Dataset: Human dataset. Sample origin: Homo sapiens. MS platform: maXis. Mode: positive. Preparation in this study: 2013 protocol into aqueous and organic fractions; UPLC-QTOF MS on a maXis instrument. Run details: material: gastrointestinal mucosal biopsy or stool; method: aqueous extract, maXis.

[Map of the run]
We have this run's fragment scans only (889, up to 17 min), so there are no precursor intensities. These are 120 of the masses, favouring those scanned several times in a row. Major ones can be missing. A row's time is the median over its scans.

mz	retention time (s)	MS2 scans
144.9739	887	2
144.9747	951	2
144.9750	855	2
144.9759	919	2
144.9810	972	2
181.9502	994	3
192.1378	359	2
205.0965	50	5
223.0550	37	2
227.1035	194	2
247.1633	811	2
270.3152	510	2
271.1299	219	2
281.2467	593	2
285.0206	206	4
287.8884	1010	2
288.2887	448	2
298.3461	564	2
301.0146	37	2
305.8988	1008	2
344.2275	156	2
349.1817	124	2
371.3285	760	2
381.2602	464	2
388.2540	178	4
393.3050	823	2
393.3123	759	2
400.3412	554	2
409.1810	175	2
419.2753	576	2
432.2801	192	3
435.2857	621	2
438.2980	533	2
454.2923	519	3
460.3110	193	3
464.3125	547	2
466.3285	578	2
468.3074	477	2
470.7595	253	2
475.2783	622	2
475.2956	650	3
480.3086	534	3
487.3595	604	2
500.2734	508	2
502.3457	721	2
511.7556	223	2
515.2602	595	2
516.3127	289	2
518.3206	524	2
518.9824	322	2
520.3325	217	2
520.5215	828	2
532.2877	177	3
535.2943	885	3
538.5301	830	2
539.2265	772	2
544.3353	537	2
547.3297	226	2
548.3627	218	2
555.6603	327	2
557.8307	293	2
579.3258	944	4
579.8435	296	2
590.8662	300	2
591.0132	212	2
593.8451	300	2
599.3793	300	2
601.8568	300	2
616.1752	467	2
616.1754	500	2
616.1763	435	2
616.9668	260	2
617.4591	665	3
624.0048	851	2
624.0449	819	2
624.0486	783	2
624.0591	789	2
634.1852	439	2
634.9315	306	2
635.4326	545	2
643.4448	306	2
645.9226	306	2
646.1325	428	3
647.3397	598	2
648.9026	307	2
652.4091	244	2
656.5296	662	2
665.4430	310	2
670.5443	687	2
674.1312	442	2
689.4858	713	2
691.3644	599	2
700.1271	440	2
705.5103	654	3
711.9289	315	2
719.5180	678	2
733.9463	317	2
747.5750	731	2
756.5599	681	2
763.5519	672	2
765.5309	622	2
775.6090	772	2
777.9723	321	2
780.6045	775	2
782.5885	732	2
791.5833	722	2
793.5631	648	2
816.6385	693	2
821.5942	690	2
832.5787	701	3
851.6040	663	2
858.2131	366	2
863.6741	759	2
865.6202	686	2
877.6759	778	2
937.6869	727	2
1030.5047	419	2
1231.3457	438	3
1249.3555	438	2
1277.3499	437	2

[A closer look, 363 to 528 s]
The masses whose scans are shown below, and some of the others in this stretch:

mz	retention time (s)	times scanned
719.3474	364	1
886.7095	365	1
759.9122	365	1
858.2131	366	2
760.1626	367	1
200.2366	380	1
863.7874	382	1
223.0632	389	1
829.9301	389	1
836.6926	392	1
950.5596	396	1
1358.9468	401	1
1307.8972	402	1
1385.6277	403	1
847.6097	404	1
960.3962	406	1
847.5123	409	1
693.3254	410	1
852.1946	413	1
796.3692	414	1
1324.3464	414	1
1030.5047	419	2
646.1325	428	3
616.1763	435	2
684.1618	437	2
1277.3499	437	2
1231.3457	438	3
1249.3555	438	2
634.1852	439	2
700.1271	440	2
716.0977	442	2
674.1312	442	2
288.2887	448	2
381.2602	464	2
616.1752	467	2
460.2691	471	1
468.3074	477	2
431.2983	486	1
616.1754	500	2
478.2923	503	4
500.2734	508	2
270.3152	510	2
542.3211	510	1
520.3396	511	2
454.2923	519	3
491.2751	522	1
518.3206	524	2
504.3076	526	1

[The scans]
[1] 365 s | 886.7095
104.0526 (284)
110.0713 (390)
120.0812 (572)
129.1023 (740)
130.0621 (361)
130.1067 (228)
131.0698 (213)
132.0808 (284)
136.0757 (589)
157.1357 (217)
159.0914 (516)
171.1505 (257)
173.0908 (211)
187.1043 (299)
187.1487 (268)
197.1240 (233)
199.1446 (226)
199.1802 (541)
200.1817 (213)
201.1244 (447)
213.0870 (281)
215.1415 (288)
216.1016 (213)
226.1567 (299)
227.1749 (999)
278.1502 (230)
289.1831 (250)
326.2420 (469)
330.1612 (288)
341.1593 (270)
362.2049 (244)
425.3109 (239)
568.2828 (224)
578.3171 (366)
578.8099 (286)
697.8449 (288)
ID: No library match. Formula: undetermined. Fragments with one fitting formula: 132.0808 C9H10N+, 120.0812 C8H10N+. Possible markers: 120.0812 (phenylalanine immonium).

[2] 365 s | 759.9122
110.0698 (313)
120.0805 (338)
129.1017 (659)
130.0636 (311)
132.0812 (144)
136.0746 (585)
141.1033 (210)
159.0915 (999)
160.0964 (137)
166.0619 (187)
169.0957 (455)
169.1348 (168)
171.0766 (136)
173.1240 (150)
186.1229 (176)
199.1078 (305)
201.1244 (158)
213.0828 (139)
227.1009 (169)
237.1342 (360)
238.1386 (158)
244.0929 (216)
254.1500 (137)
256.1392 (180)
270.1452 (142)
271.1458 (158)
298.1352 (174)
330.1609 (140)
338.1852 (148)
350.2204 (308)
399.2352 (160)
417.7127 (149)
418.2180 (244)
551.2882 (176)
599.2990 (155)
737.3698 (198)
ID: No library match. Formula: undetermined. Fragments with one fitting formula: 132.0812 C9H10N+, 120.0805 C8H10N+. Possible markers: 120.0805 (phenylalanine immonium).

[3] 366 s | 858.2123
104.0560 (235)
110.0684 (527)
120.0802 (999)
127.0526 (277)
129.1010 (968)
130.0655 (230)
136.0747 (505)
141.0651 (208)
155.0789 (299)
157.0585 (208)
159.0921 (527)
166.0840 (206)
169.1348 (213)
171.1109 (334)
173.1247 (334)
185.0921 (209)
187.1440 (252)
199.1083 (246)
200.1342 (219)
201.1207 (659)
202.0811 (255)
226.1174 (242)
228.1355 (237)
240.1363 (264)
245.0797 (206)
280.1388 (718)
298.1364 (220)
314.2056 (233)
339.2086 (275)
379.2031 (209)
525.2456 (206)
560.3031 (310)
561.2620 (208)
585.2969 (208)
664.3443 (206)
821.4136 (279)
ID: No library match. Formula: undetermined. Fragments with one fitting formula: 130.0655 C9H8N+, 120.0802 C8H10N+. Possible markers: 130.0655 (indole methylene), 120.0802 (phenylalanine immonium).

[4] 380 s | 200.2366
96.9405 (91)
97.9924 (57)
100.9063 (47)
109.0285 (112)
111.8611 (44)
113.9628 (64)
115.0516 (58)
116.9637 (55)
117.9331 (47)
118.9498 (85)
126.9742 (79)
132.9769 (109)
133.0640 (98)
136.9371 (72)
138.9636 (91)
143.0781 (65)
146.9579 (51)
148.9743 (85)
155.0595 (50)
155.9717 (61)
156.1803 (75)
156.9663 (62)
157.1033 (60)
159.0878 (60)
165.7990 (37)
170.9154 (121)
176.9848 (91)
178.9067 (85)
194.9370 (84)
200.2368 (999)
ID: Ion formula probably C13H30N+.

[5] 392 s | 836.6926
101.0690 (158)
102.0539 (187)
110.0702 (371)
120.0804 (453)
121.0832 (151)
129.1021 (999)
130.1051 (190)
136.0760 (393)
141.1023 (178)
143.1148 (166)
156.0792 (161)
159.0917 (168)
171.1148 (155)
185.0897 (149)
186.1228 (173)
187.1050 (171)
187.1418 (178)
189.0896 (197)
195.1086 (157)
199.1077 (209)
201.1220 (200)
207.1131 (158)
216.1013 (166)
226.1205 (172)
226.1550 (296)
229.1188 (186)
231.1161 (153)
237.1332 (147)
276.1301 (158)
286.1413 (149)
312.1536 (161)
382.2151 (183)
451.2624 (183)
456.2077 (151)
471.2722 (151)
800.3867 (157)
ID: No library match. Formula: undetermined. Fragments with one fitting formula: 120.0804 C8H10N+, 102.0539 C4H8NO2+. Possible markers: 120.0804 (phenylalanine immonium).

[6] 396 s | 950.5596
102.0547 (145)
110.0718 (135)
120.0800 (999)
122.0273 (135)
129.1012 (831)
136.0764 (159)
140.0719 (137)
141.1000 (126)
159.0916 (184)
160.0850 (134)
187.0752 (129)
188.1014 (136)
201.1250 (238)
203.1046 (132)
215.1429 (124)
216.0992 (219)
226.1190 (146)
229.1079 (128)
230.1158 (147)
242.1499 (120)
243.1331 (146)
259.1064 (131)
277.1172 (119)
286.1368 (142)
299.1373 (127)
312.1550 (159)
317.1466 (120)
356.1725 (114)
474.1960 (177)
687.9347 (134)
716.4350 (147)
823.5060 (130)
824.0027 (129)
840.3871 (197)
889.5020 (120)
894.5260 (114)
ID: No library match. Formula: undetermined. Fragments with one fitting formula: 136.0764 C8H10NO+, 102.0547 C4H8NO2+. Possible markers: 136.0764 (tyrosine immonium).

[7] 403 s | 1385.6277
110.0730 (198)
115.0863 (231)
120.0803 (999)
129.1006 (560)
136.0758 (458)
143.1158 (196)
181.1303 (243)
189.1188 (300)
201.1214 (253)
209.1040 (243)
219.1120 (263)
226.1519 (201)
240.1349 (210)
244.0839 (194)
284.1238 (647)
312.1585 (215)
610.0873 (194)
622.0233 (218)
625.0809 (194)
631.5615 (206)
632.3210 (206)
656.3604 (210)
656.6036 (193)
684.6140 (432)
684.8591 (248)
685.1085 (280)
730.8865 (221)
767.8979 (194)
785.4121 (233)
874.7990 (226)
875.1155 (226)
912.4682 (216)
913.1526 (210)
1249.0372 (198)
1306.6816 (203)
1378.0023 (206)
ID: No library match. Formula: undetermined. Fragments with one fitting formula: 120.0803 C8H10N+, 115.0863 C5H11N2O+. Possible markers: 120.0803 (phenylalanine immonium).

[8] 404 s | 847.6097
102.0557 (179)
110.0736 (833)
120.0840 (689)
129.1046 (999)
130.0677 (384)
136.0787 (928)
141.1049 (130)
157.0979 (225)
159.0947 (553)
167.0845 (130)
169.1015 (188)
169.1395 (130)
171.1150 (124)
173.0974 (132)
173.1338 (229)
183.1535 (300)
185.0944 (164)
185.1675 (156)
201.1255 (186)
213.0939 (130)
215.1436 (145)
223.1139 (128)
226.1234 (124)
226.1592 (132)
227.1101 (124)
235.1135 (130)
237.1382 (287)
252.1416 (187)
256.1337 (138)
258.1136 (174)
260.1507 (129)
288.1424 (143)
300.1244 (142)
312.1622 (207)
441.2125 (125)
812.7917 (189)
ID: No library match. Formula: undetermined. Fragments with one fitting formula: 169.1015 C13H13+, 102.0557 C4H8NO2+.

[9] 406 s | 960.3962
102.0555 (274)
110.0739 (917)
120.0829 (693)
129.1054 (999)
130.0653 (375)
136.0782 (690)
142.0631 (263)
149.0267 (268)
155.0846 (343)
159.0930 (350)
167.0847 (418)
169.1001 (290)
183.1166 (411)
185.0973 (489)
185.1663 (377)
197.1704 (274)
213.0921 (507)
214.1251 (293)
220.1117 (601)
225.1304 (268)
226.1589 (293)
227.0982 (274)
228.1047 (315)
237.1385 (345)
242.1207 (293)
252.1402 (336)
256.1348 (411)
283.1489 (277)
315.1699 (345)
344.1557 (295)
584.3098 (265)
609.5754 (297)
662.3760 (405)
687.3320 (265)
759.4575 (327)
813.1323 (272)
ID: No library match. Formula: undetermined. Fragments with one fitting formula: 130.0653 C9H8N+, 102.0555 C4H8NO2+. Possible markers: 130.0653 (indole methylene).

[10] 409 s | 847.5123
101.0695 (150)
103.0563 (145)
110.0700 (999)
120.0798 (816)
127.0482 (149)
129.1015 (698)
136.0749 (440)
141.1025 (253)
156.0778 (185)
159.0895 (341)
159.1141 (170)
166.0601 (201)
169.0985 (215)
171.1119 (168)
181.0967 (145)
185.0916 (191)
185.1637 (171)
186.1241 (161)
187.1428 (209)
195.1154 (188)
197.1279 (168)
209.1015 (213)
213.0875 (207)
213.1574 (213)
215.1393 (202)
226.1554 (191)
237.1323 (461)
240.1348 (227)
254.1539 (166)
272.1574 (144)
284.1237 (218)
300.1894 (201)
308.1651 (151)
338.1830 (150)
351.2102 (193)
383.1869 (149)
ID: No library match. Formula: undetermined. Fragments with one fitting formula: 101.0695 C4H9N2O+.

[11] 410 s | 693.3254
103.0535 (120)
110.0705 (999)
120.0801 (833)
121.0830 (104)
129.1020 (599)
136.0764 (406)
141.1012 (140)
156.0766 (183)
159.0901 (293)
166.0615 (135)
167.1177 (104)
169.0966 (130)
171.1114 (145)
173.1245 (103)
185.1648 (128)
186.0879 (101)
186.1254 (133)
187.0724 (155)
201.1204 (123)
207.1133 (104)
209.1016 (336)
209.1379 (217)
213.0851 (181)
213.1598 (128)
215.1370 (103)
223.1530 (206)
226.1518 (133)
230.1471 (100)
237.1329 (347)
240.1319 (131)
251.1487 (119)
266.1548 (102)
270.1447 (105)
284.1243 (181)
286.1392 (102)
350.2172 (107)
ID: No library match. Formula: undetermined. Fragments with one fitting formula: 136.0764 C8H10NO+, 120.0801 C8H10N+. Possible markers: 136.0764 (tyrosine immonium), 120.0801 (phenylalanine immonium).

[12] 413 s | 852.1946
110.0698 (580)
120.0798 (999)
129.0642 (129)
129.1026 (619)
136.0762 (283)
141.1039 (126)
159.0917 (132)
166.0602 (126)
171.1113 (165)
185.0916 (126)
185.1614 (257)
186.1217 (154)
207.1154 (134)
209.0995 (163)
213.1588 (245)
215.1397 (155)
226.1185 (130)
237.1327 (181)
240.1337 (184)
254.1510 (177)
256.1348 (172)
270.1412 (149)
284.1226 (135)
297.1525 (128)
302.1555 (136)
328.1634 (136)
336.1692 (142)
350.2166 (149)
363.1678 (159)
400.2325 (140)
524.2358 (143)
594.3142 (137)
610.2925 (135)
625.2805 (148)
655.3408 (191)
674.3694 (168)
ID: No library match. Formula: undetermined. Fragments with one fitting formula: 136.0762 C8H10NO+. Possible markers: 136.0762 (tyrosine immonium).

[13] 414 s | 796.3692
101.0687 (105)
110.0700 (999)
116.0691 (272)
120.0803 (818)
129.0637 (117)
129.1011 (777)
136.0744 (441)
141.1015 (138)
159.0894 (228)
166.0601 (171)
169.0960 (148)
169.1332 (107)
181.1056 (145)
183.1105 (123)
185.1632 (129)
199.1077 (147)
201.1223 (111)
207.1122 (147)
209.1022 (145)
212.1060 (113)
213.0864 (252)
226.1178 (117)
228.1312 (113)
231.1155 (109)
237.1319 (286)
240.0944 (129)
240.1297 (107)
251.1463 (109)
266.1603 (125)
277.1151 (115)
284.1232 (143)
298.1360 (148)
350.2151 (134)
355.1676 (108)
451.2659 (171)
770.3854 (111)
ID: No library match. Formula: undetermined. Fragments with one fitting formula: 120.0803 C8H10N+, 116.0691 C5H10NO2+. Possible markers: 120.0803 (phenylalanine immonium).

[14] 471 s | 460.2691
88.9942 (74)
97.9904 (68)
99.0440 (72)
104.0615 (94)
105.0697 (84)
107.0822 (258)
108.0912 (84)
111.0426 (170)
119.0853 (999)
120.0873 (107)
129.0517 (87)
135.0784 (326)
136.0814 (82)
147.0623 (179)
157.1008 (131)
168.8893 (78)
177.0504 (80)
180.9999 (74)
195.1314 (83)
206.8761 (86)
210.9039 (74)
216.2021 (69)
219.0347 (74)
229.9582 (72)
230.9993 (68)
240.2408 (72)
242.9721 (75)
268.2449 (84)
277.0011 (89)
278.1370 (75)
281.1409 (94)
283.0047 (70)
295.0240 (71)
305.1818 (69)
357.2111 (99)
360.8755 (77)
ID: Composition C26H38NO6+; not identified further. Estimated probability 0.91.
Annotated peaks:
m/z 278.1370 C15H20NO4+
m/z 157.1008 C12H13+
m/z 119.0853 C9H11+
m/z 111.0426 C6H7O2+
m/z 105.0697 C8H9+
m/z 99.0440 C5H7O2+

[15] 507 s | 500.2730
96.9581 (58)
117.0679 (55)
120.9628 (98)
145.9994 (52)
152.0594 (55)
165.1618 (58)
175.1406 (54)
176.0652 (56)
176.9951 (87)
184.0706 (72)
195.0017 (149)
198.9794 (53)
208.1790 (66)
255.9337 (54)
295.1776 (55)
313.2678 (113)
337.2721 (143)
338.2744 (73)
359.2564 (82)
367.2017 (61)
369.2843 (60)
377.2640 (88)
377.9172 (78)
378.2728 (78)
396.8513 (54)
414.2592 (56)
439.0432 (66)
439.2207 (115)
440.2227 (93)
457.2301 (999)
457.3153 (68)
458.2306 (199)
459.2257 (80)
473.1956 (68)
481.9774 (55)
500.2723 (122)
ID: Composition C23H44NNaO7P+; not identified further. Estimated probability 0.97. Likely class: Glycerophospholipids.
Annotated peaks:
m/z 500.2723 precursor
m/z 457.2301 C21H39NaO7P+
m/z 439.2207 C21H37NaO6P+
m/z 377.2640 C21H38NaO4+
m/z 359.2564 C21H36NaO3+
m/z 198.9794 C7H4O5P+
m/z 195.0017 C3H9NaO6P+
m/z 145.9994 C4H5NO3P+

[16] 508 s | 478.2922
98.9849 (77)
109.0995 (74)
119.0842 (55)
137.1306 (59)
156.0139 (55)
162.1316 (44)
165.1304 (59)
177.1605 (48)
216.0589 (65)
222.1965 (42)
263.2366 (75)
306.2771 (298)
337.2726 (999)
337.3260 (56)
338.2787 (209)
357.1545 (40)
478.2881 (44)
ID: Level 3: LPE 18:2 | C23H44NO7P | [M+H]+. Double-bond position and branching are not determined.
Annotated peaks:
m/z 478.2881 precursor
m/z 337.2726 C21H37O3+
m/z 306.2771 C20H36NO+
m/z 263.2366 C18H31O+
m/z 119.0842 C9H11+
m/z 109.0995 C8H13+
m/z 98.9849 H4O4P+

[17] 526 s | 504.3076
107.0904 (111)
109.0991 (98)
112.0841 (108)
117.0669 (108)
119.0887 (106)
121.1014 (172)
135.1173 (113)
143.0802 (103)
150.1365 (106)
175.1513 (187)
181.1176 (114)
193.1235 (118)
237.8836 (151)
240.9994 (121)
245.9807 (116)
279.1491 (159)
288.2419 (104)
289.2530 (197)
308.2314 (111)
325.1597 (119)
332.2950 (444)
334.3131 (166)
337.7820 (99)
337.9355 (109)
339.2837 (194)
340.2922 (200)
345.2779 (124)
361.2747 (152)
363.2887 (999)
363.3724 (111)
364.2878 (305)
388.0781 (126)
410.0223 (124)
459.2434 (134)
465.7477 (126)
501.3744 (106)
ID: [M+H]+ of LPE 20:3, C25H46NO7P (rule-based lipid annotation). Double-bond position and branching are not determined.
Annotated peaks:
m/z 363.2887 C23H39O3+
m/z 361.2747 C23H37O3+
m/z 345.2779 C23H37O2+
m/z 332.2950 C22H38NO+
m/z 308.2314 C15H35NO3P+
m/z 289.2530 C20H33O+
m/z 135.1173 C10H15+
m/z 121.1014 C9H13+

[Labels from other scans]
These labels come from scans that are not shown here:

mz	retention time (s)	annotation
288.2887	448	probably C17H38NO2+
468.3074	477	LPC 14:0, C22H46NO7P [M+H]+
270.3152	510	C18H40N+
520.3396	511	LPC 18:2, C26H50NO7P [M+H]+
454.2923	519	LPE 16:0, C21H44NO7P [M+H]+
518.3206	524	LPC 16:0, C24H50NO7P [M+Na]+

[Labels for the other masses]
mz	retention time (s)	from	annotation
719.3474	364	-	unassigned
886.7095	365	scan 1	unassigned
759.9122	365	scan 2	unassigned
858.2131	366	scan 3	unassigned
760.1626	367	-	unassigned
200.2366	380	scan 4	tentatively C13H30N+
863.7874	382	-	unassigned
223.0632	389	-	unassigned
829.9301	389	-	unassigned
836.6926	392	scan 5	unassigned
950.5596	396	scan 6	unassigned
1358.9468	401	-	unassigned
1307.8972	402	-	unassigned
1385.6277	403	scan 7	unassigned
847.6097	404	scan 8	unassigned
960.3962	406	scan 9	unassigned
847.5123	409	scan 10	unassigned
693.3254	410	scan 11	unassigned
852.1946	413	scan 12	unassigned
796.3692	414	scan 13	unassigned
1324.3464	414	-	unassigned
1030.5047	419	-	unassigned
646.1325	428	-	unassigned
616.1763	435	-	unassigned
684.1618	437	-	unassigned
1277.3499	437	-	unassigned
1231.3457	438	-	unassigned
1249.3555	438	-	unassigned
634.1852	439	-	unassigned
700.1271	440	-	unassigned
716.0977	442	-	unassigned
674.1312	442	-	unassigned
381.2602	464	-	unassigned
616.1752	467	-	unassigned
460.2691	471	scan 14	C26H38NO6+
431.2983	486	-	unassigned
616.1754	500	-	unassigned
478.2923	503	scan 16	LPE 18:2, C23H44NO7P [M+H]+
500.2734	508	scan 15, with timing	probably [M+Na]+ of the molecule that gives 478.2923 (LPE 18:2)
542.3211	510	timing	probably [M+Na]+ of the molecule that gives 520.3396 (LPC 18:2)
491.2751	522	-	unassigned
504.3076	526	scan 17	LPE 20:3, C25H46NO7P [M+H]+

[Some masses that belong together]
- At 503 s, 2 masses probably come from one molecule, LPE 18:2 (C23H44NO7P): 478.2923 [M+H]+ and 500.2734 [M+Na]+.
- At 511 s, 2 masses probably come from one molecule, LPC 18:2 (C26H50NO7P): 520.3396 [M+H]+ and 542.3211 [M+Na]+.